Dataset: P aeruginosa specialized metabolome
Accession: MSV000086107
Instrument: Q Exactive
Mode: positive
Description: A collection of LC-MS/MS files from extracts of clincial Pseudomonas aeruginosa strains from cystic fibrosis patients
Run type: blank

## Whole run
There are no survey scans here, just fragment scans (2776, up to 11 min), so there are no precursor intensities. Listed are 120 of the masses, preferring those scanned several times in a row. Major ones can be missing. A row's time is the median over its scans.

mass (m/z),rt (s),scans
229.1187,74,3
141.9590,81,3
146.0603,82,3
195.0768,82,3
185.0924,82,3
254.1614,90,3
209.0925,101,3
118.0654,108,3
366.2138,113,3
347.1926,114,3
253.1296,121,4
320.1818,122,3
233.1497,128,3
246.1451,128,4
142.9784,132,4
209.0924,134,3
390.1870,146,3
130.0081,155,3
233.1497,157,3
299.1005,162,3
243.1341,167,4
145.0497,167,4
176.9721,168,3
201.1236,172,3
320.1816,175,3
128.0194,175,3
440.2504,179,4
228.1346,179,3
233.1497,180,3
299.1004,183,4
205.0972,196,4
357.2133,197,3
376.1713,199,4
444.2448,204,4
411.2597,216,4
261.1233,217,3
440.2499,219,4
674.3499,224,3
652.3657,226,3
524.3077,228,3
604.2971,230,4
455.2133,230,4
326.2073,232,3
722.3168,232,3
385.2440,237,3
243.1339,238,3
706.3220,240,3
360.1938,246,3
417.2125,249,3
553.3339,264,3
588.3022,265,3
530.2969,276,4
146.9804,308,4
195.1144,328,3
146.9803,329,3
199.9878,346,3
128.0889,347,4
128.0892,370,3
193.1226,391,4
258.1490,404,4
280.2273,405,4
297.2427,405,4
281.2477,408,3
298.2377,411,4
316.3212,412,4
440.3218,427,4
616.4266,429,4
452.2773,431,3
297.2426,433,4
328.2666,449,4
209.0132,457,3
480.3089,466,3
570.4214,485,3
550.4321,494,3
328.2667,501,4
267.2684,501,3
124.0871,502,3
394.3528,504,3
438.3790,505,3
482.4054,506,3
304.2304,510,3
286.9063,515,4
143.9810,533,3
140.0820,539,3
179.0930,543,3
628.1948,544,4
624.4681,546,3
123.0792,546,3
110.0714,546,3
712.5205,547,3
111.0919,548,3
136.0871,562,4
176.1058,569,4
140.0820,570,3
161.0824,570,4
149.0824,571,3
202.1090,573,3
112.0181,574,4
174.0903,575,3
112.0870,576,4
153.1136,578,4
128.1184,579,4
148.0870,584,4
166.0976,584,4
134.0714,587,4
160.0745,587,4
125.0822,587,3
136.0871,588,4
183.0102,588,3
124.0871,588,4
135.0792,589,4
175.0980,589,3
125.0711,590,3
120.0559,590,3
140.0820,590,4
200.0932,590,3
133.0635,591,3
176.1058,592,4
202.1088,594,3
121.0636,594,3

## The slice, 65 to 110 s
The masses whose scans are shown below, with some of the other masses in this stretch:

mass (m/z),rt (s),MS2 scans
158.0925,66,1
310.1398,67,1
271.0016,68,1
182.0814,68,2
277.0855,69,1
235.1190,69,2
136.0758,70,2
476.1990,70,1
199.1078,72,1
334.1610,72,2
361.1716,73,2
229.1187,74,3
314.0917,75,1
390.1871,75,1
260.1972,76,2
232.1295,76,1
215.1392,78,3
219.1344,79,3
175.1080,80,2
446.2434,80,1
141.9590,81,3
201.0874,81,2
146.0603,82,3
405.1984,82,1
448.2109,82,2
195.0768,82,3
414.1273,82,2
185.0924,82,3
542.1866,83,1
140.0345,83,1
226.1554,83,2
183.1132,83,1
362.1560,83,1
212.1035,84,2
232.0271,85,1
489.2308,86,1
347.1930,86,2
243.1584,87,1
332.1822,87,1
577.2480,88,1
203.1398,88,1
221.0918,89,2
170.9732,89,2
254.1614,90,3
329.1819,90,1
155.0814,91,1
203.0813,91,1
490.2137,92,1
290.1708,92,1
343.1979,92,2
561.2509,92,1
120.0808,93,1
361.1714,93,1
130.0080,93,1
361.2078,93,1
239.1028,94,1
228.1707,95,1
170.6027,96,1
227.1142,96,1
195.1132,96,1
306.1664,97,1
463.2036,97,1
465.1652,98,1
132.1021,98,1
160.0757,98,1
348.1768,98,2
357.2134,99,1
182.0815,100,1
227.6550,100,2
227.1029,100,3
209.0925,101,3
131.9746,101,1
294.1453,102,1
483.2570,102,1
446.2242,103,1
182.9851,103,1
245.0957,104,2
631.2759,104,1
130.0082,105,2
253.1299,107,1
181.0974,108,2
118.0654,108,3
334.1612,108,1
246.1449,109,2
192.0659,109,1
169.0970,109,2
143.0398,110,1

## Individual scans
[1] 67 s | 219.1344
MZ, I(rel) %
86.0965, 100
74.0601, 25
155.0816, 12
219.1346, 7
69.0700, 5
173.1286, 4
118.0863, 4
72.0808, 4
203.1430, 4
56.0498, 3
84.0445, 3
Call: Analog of gamma-Glutamyl-2-aminobutyric acid (CCC(NC(=O)CCC(N)C(=O)O)C(=O)O); mass difference -13.9793, +H2 -O. Likely C9H18N2O4, observed as [M+H]+. Probably a carbonyl reduced to CH2; the site is not known. Treat the relationship as a lead only.
Peaks:
- 219.1346 = C9H19N2O4+ precursor
- 173.1286 = C8H17N2O2+
- 118.0863 = C5H12NO2+
- 86.0965 = C5H12N+
- 84.0445 = C4H6NO+
- 74.0601 = C3H8NO+
- 72.0808 = C4H10N+
- 69.0700 = C5H9+
- 56.0498 = C3H6N+

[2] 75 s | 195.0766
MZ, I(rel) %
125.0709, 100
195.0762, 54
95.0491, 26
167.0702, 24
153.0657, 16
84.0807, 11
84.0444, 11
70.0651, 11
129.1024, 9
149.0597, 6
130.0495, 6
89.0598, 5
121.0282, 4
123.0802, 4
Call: The ion is C9H11N2O3+.
Peaks:
- 195.0762 = C9H11N2O3+ precursor
- 153.0657 = C7H9N2O2+
- 130.0495 = C5H8NO3+
- 125.0709 = C6H9N2O+
- 121.0282 = C7H5O2+
- 95.0491 = C6H7O+
- 84.0444 = C4H6NO+
- 70.0651 = C4H8N+

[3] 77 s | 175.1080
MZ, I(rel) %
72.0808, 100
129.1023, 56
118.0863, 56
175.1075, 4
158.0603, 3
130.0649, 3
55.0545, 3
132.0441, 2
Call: C7H14N2O3, seen as [M+H]+. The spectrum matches Gly-Val, N(C(=O)CN)C(C(=O)O)C(C)C (MSI level 2). Could also be CC(CC(N)=O)NC(C)C(=O)O. Belongs to Carboxylic acids and derivatives.
Peaks:
- 175.1075 = C7H15N2O3+ precursor
- 129.1023 = C6H13N2O+
- 118.0863 = C5H12NO2+
- 72.0808 = C4H10N+
- 55.0545 = C4H7+

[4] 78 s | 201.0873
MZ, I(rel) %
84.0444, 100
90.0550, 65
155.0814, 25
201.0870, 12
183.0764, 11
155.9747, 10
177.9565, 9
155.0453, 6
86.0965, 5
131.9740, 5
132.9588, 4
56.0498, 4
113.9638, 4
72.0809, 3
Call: The ion is C8H13N2O4+. Class: Carboxylic acids and derivatives.
Peaks:
- 201.0870 = C8H13N2O4+ precursor
- 183.0764 = C8H11N2O3+
- 155.0814 = C7H11N2O2+
- 155.0453 = C6H7N2O3+
- 90.0550 = C3H8NO2+
- 86.0965 = C5H12N+
- 84.0444 = C4H6NO+

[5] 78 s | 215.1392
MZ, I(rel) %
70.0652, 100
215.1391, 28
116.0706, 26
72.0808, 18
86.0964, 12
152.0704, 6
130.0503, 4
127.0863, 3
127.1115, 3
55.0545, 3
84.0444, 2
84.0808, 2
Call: Formula C10H18N2O3, ion [M+H]+. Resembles H-Pro-Val-OH (CC(C)C(NC(=O)C1CCCN1)C(=O)O) but not peak for peak; possibly an isomer. Belongs to Organic acids and derivatives > Carboxylic acids and derivatives.
Peaks:
- 215.1391 = C10H19N2O3+ precursor
- 116.0706 = C5H10NO2+
- 86.0964 = C5H12N+
- 84.0808 = C5H10N+
- 84.0444 = C4H6NO+
- 72.0808 = C4H10N+
- 70.0652 = C4H8N+
- 55.0545 = C4H7+

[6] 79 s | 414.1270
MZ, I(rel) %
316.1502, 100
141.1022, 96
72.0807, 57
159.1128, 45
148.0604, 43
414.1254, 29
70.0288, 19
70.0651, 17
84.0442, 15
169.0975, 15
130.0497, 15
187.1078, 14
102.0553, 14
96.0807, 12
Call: Likely formula C13H24N3O10P ([M+H]+, ion C13H25N3O10P+).
Chance of each structure for C13H24N3O10P [M+H]+:
- 21% CC(C)C(NC(=O)C(N)COP(=O)(O)O)C(=O)NC(CCC(=O)O)C(=O)O (in silico)
- 79% none of these
Peaks:
- 414.1254 = C13H25N3O10P+ precursor
- 316.1502 = C13H22N3O6+
- 187.1078 = C8H15N2O3+
- 169.0975 = C8H13N2O2+
- 159.1128 = C7H15N2O2+
- 148.0604 = C5H10NO4+
- 141.1022 = C7H13N2O+
- 130.0497 = C5H8NO3+
- 102.0553 = C4H8NO2+
- 96.0807 = C6H10N+
- 84.0442 = C4H6NO+
- 72.0807 = C4H10N+
- 70.0651 = C4H8N+
- 70.0288 = C3H4NO+

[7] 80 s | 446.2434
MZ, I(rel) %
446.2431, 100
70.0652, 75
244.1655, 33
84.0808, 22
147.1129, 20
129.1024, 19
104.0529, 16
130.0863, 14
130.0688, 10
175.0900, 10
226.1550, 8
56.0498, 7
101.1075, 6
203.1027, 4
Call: Likely formula C19H35N5O5S ([M+H]+, ion C19H36N5O5S+). Class: Polypeptides.
Chance of each structure for C19H35N5O5S [M+H]+:
- 23% CSCCC(N)C(=O)NC(C)C(=O)N1CCCC1C(=O)NC(CCCCN)C(=O)O (in silico)
- 77% none of these
Peaks:
- 446.2431 = C19H36N5O5S+ precursor
- 244.1655 = C11H22N3O3+
- 226.1550 = C11H20N3O2+
- 203.1027 = C8H15N2O4+
- 175.0900 = C7H15N2OS+
- 147.1129 = C6H15N2O2+
- 130.0863 = C6H12NO2+
- 130.0688 = C6H12NS+
- 129.1024 = C6H13N2O+
- 104.0529 = C4H10NS+
- 101.1075 = C5H13N2+
- 84.0808 = C5H10N+
- 70.0652 = C4H8N+
- 56.0498 = C3H6N+

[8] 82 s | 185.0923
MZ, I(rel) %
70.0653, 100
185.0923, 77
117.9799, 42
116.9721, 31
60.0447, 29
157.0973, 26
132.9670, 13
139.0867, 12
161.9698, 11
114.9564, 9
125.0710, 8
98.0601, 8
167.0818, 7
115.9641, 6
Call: [M+H]+ of C8H12N2O3; a weak lead is O=C1NC(CO)C(=O)N2CCCC12 or something close to it.
Peaks:
- 185.0923 = C8H13N2O3+ precursor
- 167.0818 = C8H11N2O2+
- 157.0973 = C7H13N2O2+
- 139.0867 = C7H11N2O+
- 125.0710 = C6H9N2O+
- 98.0601 = C5H8NO+
- 70.0653 = C4H8N+
- 60.0447 = C2H6NO+

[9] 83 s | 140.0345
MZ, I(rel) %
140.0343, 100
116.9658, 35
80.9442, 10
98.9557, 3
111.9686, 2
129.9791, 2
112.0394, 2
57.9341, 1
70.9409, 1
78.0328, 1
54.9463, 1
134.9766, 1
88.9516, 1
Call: Best ion formula, uncertain: C6H6NO3+.

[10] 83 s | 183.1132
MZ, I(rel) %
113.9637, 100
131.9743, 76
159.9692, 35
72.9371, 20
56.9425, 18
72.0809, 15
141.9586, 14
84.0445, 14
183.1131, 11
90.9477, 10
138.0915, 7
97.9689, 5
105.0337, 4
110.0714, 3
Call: The ion is C9H15N2O2+. Possibly formed in the source. Much of the strong signal is not assigned to this ion.

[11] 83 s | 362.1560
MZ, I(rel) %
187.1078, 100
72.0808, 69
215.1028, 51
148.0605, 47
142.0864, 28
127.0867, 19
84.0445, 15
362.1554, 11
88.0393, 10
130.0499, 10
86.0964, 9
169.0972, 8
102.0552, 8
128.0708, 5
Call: [M+H]+ of C14H23N3O8; a weak lead is Asp-Val-Glu, CC(C)C(NC(=O)C(N)CC(=O)O)C(=O)NC(CCC(=O)O)C(=O)O or something close to it. Class: Polypeptides.
Chance of each structure for C14H23N3O8 [M+H]+:
- 42% Asp-Val-Glu, CC(C)C(NC(=O)C(N)CC(=O)O)C(=O)NC(CCC(=O)O)C(=O)O
- 7% Val-Asp-Glu, CC(C)C(N)C(=O)NC(CC(=O)O)C(=O)NC(CCC(=O)O)C(=O)O
- 51% none of these
Peaks:
- 362.1554 = C14H24N3O8+ precursor
- 215.1028 = C9H15N2O4+
- 187.1078 = C8H15N2O3+
- 169.0972 = C8H13N2O2+
- 148.0605 = C5H10NO4+
- 142.0864 = C7H12NO2+
- 130.0499 = C5H8NO3+
- 128.0708 = C6H10NO2+
- 127.0867 = C6H11N2O+
- 102.0552 = C4H8NO2+
- 88.0393 = C3H6NO2+
- 86.0964 = C5H12N+
- 84.0445 = C4H6NO+
- 72.0808 = C4H10N+

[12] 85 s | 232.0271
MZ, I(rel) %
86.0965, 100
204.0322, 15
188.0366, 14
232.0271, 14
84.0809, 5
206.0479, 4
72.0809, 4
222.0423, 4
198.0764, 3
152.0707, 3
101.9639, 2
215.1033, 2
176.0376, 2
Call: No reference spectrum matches. No formula scored well. Neutral losses: CO to 204.0322, CO2 to 188.0366.

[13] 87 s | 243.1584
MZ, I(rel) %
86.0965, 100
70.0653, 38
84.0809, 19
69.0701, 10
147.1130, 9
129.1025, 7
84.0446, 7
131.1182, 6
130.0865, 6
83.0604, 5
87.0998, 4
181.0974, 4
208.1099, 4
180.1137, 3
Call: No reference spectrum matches. No formula scored well. Fragments with one fitting formula: 86.0965 C5H12N+, 84.0809 C5H10N+, 83.0604 C4H7N2+, 70.0653 C4H8N+, 69.0701 C5H9+. Commonly read as 86.0965 (leucine or isoleucine immonium), 84.0809 (lysine or pipecolate immonium), 70.0653 (proline immonium), though other structures fit.

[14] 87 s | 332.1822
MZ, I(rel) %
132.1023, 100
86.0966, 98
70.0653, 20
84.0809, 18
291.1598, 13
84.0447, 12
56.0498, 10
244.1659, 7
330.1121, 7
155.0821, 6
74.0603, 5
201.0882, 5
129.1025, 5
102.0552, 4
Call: Likely formula C14H25N3O6 ([M+H]+, ion C14H26N3O6+).
Chance of each structure for C14H25N3O6 [M+H]+:
- 6% Glu-Ala-Ile, CCC(C)C(NC(=O)C(C)NC(=O)C(N)CCC(=O)O)C(=O)O
- 5% Ala-Glu-Ile, CCC(C)C(NC(=O)C(CCC(=O)O)NC(=O)C(C)N)C(=O)O
- 89% none of these
Peaks:
- 244.1659 = C11H22N3O3+
- 155.0821 = C7H11N2O2+
- 132.1023 = C6H14NO2+
- 129.1025 = C6H13N2O+
- 102.0552 = C4H8NO2+
- 86.0966 = C5H12N+
- 84.0809 = C5H10N+
- 84.0447 = C4H6NO+
- 74.0603 = C3H8NO+
- 70.0653 = C4H8N+
- 56.0498 = C3H6N+

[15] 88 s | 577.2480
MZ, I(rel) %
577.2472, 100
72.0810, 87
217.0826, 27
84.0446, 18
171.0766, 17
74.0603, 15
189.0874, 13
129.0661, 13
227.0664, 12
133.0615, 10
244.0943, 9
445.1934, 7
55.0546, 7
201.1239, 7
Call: Likely formula C22H36N6O12 ([M+H]+, ion C22H37N6O12+).
Chance of each structure for C22H36N6O12 [M+H]+:
- 10% CC(C)C(NC(=O)C(CC(=O)O)NC(=O)C(N)C(C)O)C(=O)NC(CCC(=O)O)C(=O)NC(CC(N)=O)C(=O)O (in silico)
- 90% none of these
Peaks:
- 577.2472 = C22H37N6O12+ precursor
- 445.1934 = C18H29N4O9+
- 227.0664 = C9H11N2O5+
- 201.1239 = C9H17N2O3+
- 171.0766 = C7H11N2O3+
- 133.0615 = C4H9N2O3+
- 129.0661 = C5H9N2O2+
- 84.0446 = C4H6NO+
- 74.0603 = C3H8NO+
- 72.0810 = C4H10N+
- 55.0546 = C4H7+

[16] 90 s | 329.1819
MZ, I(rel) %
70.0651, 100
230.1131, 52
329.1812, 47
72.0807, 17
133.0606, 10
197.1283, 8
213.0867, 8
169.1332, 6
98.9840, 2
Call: [M+H]+ of C14H24N4O5; a weak lead is Val-Pro-Asn, CC(C)C(N)C(=O)N1CCCC1C(=O)NC(CC(N)=O)C(=O)O or something close to it.
Peaks:
- 329.1812 = C14H25N4O5+ precursor
- 230.1131 = C9H16N3O4+
- 213.0867 = C9H13N2O4+
- 197.1283 = C10H17N2O2+
- 169.1332 = C9H17N2O+
- 133.0606 = C4H9N2O3+
- 72.0807 = C4H10N+
- 70.0651 = C4H8N+

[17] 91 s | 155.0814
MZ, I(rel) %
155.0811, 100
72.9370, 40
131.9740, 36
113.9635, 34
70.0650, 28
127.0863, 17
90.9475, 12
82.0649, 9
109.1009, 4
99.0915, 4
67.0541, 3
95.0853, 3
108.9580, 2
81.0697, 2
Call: The ion is C7H11N2O2+. Possibly formed in the source.

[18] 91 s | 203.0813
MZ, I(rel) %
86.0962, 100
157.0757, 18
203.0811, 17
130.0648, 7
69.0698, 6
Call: The ion is C11H11N2O2+. This ion alone may not settle the call. Much of the strong signal is not assigned to this ion.

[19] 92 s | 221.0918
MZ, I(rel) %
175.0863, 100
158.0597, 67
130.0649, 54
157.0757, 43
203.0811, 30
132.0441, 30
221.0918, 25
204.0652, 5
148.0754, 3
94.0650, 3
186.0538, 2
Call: [M+H]+ of C11H12N2O3; best candidate, uncertain: Oxindolylalanine, NC(CC1C(=O)Nc2ccccc21)C(=O)O. Class: Indoles and derivatives.
Chance of each structure for C11H12N2O3 [M+H]+:
- 64% Oxindolylalanine, NC(CC1C(=O)Nc2ccccc21)C(=O)O
- 4% O=C(O)C1CC2c3ccccc3NOC2N1
- 4% 2-(3-amino-2-oxo-3,4-dihydro-1H-quinolin-4-yl)acetic acid, NC1C(=O)Nc2ccccc2C1CC(=O)O
- 3% O=C(O)C1CC2(O)c3ccccc3NC2N1
- 25% none of these
Peaks:
- 221.0918 = C11H13N2O3+ precursor
- 204.0652 = C11H10NO3+
- 203.0811 = C11H11N2O2+
- 175.0863 = C10H11N2O+
- 158.0597 = C10H8NO+
- 157.0757 = C10H9N2+
- 132.0441 = C8H6NO+
- 130.0649 = C9H8N+

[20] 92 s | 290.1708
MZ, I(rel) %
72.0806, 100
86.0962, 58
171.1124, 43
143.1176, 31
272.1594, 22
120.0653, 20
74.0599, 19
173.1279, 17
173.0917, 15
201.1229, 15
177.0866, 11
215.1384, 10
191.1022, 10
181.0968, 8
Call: [M+H]+ of C12H23N3O5; a weak lead is Val-Ala-Thr, CC(NC(=O)C(N)C(C)C)C(=O)NC(C(=O)O)C(C)O or something close to it.
Peaks:
- 272.1594 = C12H22N3O4+
- 215.1384 = C10H19N2O3+
- 201.1229 = C9H17N2O3+
- 191.1022 = C7H15N2O4+
- 181.0968 = C9H13N2O2+
- 177.0866 = C6H13N2O4+
- 173.1279 = C8H17N2O2+
- 173.0917 = C7H13N2O3+
- 171.1124 = C8H15N2O2+
- 143.1176 = C7H15N2O+
- 120.0653 = C4H10NO3+
- 86.0962 = C5H12N+
- 74.0599 = C3H8NO+
- 72.0806 = C4H10N+

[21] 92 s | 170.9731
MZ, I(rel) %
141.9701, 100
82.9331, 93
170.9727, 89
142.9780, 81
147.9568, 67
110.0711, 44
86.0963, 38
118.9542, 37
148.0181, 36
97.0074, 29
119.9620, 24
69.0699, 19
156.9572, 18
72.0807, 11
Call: Probably not a sample metabolite as such: chromium adduct ion, CrC3H4N4Na+.

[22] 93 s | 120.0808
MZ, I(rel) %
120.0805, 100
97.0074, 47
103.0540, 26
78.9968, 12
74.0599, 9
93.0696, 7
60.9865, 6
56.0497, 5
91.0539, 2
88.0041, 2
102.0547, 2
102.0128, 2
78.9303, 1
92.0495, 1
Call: The ion is C8H10N+. Possibly formed in the source.

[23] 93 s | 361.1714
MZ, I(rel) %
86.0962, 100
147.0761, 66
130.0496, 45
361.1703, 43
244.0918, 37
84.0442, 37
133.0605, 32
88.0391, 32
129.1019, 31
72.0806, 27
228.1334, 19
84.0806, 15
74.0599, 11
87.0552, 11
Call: Likely formula C14H24N4O7 ([M+H]+, ion C14H25N4O7+).
Chance of each structure for C14H24N4O7 [M+H]+:
- 14% Leu-Asn-Asp, CC(C)CC(N)C(=O)NC(CC(N)=O)C(=O)NC(CC(=O)O)C(=O)O
- 8% Val-Asp-Gln, CC(C)C(N)C(=O)NC(CC(=O)O)C(=O)NC(CCC(N)=O)C(=O)O
- 7% Leu-Asp-Asn, CC(C)CC(N)C(=O)NC(CC(=O)O)C(=O)NC(CC(N)=O)C(=O)O
- 5% Ile-Asp-Asn, CCC(C)C(N)C(=O)NC(CC(=O)O)C(=O)NC(CC(N)=O)C(=O)O
- 66% none of these
Peaks:
- 361.1703 = C14H25N4O7+ precursor
- 244.0918 = C9H14N3O5+
- 228.1334 = C10H18N3O3+
- 147.0761 = C5H11N2O3+
- 133.0605 = C4H9N2O3+
- 130.0496 = C5H8NO3+
- 129.1019 = C6H13N2O+
- 88.0391 = C3H6NO2+
- 87.0552 = C3H7N2O+
- 86.0962 = C5H12N+
- 84.0806 = C5H10N+
- 84.0442 = C4H6NO+
- 74.0599 = C3H8NO+
- 72.0806 = C4H10N+

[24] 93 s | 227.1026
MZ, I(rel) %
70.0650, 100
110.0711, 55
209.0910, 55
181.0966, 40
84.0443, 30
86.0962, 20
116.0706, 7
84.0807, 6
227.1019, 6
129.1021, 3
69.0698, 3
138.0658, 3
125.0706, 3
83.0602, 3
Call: [M+H]+ of C10H14N2O4; a weak lead is Cyclo(Pro-Glu), O=C(O)CCC1NC(=O)C2CCCN2C1=O or something close to it. Class: Carboxylic acids and derivatives.
Peaks:
- 227.1019 = C10H15N2O4+ precursor
- 209.0910 = C10H13N2O3+
- 181.0966 = C9H13N2O2+
- 116.0706 = C5H10NO2+
- 86.0962 = C5H12N+
- 84.0807 = C5H10N+
- 84.0443 = C4H6NO+
- 70.0650 = C4H8N+

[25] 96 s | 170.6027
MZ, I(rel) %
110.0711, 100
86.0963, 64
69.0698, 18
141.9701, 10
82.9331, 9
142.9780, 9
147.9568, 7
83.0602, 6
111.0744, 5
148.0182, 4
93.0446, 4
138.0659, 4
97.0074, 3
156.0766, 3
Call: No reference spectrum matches. No formula scored well.

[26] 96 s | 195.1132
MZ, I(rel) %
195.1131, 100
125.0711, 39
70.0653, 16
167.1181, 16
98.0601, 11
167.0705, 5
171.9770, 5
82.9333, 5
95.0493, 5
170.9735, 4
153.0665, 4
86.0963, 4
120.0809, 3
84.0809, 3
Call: Best ion formula, uncertain: C10H15N2O2+.
Chance of each structure for C10H14N2O2 [M+H]+:
- 19% O=C1C2CCCN2C(=O)C2CCCN12
- 3% 3,6-bis(prop-2-enyl)piperazine-2,5-dione, C=CCC1NC(=O)C(CC=C)NC1=O
- 78% none of these
Peaks:
- 195.1131 = C10H15N2O2+ precursor
- 167.1181 = C9H15N2O+
- 153.0665 = C7H9N2O2+
- 125.0711 = C6H9N2O+
- 120.0809 = C8H10N+
- 98.0601 = C5H8NO+
- 95.0493 = C6H7O+
- 86.0963 = C5H12N+
- 84.0809 = C5H10N+
- 70.0653 = C4H8N+

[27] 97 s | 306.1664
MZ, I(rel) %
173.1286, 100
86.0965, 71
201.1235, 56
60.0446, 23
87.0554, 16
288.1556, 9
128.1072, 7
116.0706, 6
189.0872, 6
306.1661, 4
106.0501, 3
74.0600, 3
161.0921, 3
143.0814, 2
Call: Likely formula C12H23N3O6 ([M+H]+, ion C12H24N3O6+). Class: Polypeptides.
Chance of each structure for C12H23N3O6 [M+H]+:
- 16% Ser-Leu-Ser, CC(C)CC(NC(=O)C(N)CO)C(=O)NC(CO)C(=O)O
- 4% Ser-Ile-Ser, CCC(C)C(NC(=O)C(N)CO)C(=O)NC(CO)C(=O)O
- 80% none of these
Peaks:
- 306.1661 = C12H24N3O6+ precursor
- 288.1556 = C12H22N3O5+
- 201.1235 = C9H17N2O3+
- 189.0872 = C7H13N2O4+
- 173.1286 = C8H17N2O2+
- 128.1072 = C7H14NO+
- 116.0706 = C5H10NO2+
- 87.0554 = C3H7N2O+
- 86.0965 = C5H12N+
- 60.0446 = C2H6NO+

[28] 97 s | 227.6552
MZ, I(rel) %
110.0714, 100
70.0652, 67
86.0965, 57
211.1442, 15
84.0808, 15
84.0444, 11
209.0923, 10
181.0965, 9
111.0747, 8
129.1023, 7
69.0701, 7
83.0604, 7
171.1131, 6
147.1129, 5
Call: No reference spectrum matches. No formula scored well.

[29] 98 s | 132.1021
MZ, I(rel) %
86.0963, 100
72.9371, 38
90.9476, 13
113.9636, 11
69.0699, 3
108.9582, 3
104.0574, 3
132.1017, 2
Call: [M+H]+ of C6H13NO2; a weak lead is Isoleucine, CCC(C)C(N)C(=O)O or something close to it. Class: Carboxylic acids and derivatives.
Peaks:
- 132.1017 = C6H14NO2+ precursor
- 86.0963 = C5H12N+

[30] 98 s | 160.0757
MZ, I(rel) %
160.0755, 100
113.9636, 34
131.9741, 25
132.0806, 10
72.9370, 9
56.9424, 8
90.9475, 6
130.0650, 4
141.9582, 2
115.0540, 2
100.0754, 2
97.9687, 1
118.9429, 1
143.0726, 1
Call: The ion is C10H10NO+. This scan alone may not settle the call.

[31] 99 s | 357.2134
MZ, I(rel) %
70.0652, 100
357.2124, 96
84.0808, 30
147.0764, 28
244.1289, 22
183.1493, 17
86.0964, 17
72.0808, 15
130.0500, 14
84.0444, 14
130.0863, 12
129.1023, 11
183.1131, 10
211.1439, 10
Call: Likely formula C16H28N4O5 ([M+H]+, ion C16H29N4O5+).
Chance of each structure for C16H28N4O5 [M+H]+:
- 24% Leu-Pro-Gln, CC(C)CC(N)C(=O)N1CCCC1C(=O)NC(CCC(N)=O)C(=O)O
- 15% Ile-Pro-Gln, CCC(C)C(N)C(=O)N1CCCC1C(=O)NC(CCC(N)=O)C(=O)O
- 61% none of these
Peaks:
- 357.2124 = C16H29N4O5+ precursor
- 244.1289 = C10H18N3O4+
- 211.1439 = C11H19N2O2+
- 183.1493 = C10H19N2O+
- 183.1131 = C9H15N2O2+
- 147.0764 = C5H11N2O3+
- 130.0863 = C6H12NO2+
- 130.0500 = C5H8NO3+
- 129.1023 = C6H13N2O+
- 86.0964 = C5H12N+
- 84.0808 = C5H10N+
- 84.0444 = C4H6NO+
- 72.0808 = C4H10N+
- 70.0652 = C4H8N+

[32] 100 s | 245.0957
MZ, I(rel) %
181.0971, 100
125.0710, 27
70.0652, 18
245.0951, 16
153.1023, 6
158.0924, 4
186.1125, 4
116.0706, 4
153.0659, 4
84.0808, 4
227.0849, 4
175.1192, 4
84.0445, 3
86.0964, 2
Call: [M+H]+ of C10H16N2O3S; a weak lead is Cyclo(L-Pro-OMet), C[S+]([O-])CCC1NC(=O)C2CCCN2C1=O or something close to it. Class: Carboxylic acids and derivatives.
Peaks:
- 245.0951 = C10H17N2O3S+ precursor
- 181.0971 = C9H13N2O2+
- 153.1023 = C8H13N2O+
- 125.0710 = C6H9N2O+
- 70.0652 = C4H8N+

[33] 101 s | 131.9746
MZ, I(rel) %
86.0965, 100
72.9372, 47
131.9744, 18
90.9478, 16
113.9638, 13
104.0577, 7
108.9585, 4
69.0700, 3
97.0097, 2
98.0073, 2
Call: Probably not a sample metabolite as such: iron adduct ion, FeC2H6NO2+.

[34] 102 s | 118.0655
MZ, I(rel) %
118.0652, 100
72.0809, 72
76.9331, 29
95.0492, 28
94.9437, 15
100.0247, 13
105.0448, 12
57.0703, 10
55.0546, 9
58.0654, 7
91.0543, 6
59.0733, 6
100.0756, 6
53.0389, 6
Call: The ion is C8H8N+. Much of the strong signal is not assigned to this ion.

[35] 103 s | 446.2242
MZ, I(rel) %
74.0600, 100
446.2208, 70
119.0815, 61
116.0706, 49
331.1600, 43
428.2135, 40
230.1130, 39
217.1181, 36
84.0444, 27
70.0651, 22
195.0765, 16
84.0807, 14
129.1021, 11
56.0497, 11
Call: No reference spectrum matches. Tentative formulas, best first: C18H32N5O8+, score 0.26. Neutral losses: H2O to 428.2135. Fragments with one fitting formula: 129.1021 C6H13N2O+, 119.0815 C4H11N2O2+, 116.0706 C5H10NO2+, 84.0807 C5H10N+, 84.0444 C4H6NO+, 74.0600 C3H8NO+, 70.0651 C4H8N+, 56.0497 C3H6N+. Commonly read as 84.0444 (glutamate or glutamine fragment), 70.0651 (proline immonium), though other structures fit.

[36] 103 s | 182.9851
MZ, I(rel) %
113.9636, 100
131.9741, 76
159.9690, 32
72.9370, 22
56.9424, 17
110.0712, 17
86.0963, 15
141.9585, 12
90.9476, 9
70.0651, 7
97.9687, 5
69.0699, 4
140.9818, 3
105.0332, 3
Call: Reads as inorganic or metal-containing ion.

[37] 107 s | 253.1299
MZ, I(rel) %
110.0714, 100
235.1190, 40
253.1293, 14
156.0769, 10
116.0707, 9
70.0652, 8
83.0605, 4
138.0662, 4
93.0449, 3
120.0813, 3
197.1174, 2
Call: [M+H]+ of C11H16N4O3; a weak lead is Histidylproline, NC(Cc1c[nH]cn1)C(=O)N1CCCC1C(=O)O or something close to it. Class: Carboxylic acids and derivatives.
Peaks:
- 253.1293 = C11H17N4O3+ precursor
- 235.1190 = C11H15N4O2+
- 156.0769 = C6H10N3O2+
- 138.0662 = C6H8N3O+
- 116.0707 = C5H10NO2+
- 110.0714 = C5H8N3+
- 83.0605 = C4H7N2+
- 70.0652 = C4H8N+

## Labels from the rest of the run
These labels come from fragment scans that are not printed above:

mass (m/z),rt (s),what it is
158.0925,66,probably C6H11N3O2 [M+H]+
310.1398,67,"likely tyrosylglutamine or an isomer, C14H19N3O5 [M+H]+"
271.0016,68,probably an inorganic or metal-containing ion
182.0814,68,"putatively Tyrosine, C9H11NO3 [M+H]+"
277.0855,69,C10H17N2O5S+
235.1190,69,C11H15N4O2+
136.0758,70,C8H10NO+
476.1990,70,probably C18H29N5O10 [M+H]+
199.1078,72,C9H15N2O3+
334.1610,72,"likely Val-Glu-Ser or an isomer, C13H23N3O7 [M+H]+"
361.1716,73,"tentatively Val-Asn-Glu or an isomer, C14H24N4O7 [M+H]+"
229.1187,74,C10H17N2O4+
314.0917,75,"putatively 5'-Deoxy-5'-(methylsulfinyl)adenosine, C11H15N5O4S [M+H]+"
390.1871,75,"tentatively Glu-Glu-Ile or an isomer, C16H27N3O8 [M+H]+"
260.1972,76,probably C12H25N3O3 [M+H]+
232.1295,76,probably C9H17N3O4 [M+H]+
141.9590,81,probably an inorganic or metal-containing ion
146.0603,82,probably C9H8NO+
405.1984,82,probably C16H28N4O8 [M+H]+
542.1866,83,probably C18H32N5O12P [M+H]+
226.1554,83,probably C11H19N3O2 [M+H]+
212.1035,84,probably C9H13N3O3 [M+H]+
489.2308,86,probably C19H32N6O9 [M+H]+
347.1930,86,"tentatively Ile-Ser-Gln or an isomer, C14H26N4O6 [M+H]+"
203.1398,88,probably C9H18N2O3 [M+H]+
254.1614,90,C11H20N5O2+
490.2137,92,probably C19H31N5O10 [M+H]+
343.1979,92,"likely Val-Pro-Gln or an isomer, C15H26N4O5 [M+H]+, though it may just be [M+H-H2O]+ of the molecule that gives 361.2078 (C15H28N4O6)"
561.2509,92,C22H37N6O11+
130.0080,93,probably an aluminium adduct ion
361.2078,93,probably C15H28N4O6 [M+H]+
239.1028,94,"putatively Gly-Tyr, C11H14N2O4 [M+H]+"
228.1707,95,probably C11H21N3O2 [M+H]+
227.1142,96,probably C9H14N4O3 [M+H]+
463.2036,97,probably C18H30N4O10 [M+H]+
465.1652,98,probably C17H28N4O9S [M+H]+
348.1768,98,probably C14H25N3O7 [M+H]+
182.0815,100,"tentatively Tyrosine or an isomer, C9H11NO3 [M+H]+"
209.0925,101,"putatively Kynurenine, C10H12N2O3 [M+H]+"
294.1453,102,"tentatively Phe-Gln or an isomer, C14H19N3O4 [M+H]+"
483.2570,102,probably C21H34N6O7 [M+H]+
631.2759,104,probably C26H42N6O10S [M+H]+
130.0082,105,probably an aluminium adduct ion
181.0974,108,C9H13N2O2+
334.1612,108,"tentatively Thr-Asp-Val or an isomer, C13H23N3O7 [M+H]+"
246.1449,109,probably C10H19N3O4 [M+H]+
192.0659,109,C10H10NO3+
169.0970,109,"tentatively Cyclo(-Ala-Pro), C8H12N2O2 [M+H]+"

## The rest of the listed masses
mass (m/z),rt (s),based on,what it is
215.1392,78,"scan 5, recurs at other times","tentatively H-Pro-Val-OH or an isomer, C10H18N2O3 [M+H]+ (perhaps background, or a peak's tail)"
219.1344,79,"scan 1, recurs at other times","probably C9H18N2O4 [M+H]+ (perhaps background, or a peak's tail)"
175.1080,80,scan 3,"putatively Gly-Val or an isomer, C7H14N2O3 [M+H]+"
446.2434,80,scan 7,probably C19H35N5O5S [M+H]+
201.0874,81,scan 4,C8H13N2O4+
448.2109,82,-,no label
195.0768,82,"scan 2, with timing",probably [M+H-NH3]+ of the molecule that gives 212.1035 (C9H13N3O3)
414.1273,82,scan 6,probably C13H24N3O10P [M+H]+
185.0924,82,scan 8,"tentatively O=C1NC(CO)C(=O)N2CCCC12 or an isomer, C8H12N2O3 [M+H]+"
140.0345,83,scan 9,tentatively C6H6NO3+
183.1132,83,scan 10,probably C9H15N2O2+ (the spectrum may be mixed)
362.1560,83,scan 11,"tentatively Asp-Val-Glu or an isomer, C14H23N3O8 [M+H]+"
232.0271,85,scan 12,no label
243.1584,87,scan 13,no label
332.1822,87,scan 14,probably C14H25N3O6 [M+H]+
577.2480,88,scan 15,probably C22H36N6O12 [M+H]+
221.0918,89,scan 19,"tentatively Oxindolylalanine, C11H12N2O3 [M+H]+"
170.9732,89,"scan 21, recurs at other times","probably a chromium adduct ion (perhaps background, or a peak's tail)"
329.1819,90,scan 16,"tentatively Val-Pro-Asn or an isomer, C14H24N4O5 [M+H]+"
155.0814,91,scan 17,probably C7H11N2O2+
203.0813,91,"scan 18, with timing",probably [M+H-H2O]+ of the molecule that gives 221.0918 (tentatively Oxindolylalanine)
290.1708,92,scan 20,"tentatively Val-Ala-Thr or an isomer, C12H23N3O5 [M+H]+"
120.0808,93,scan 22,probably C8H10N+
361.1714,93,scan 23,probably C14H24N4O7 [M+H]+
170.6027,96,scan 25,no label
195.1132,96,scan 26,tentatively C10H15N2O2+
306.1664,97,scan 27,probably C12H23N3O6 [M+H]+
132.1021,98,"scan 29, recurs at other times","tentatively Isoleucine or an isomer, C6H13NO2 [M+H]+ (perhaps background, or a peak's tail)"
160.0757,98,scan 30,probably C10H10NO+
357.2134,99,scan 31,probably C16H28N4O5 [M+H]+
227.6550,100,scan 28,no label
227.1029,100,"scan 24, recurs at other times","tentatively Cyclo(Pro-Glu) or an isomer, C10H14N2O4 [M+H]+ (perhaps background, or a peak's tail)"
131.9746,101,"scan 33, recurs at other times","probably an iron adduct ion (perhaps background, or a peak's tail)"
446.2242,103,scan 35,no label
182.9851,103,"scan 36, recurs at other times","probably an inorganic or metal-containing ion (perhaps background, or a peak's tail)"
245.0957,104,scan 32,"tentatively Cyclo(L-Pro-OMet) or an isomer, C10H16N2O3S [M+H]+"
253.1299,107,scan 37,"tentatively Histidylproline or an isomer, C11H16N4O3 [M+H]+"
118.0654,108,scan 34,probably C8H8N+ (the spectrum may be mixed)
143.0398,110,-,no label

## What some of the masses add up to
- At 84 s, 2 masses probably come from one molecule, C9H13N3O3: 212.1035 [M+H]+ and 195.0768 [M+H-NH3]+.
- At 89 s, 2 masses probably come from one molecule, tentatively Oxindolylalanine (C11H12N2O3): 221.0918 [M+H]+ and 203.0813 [M+H-H2O]+.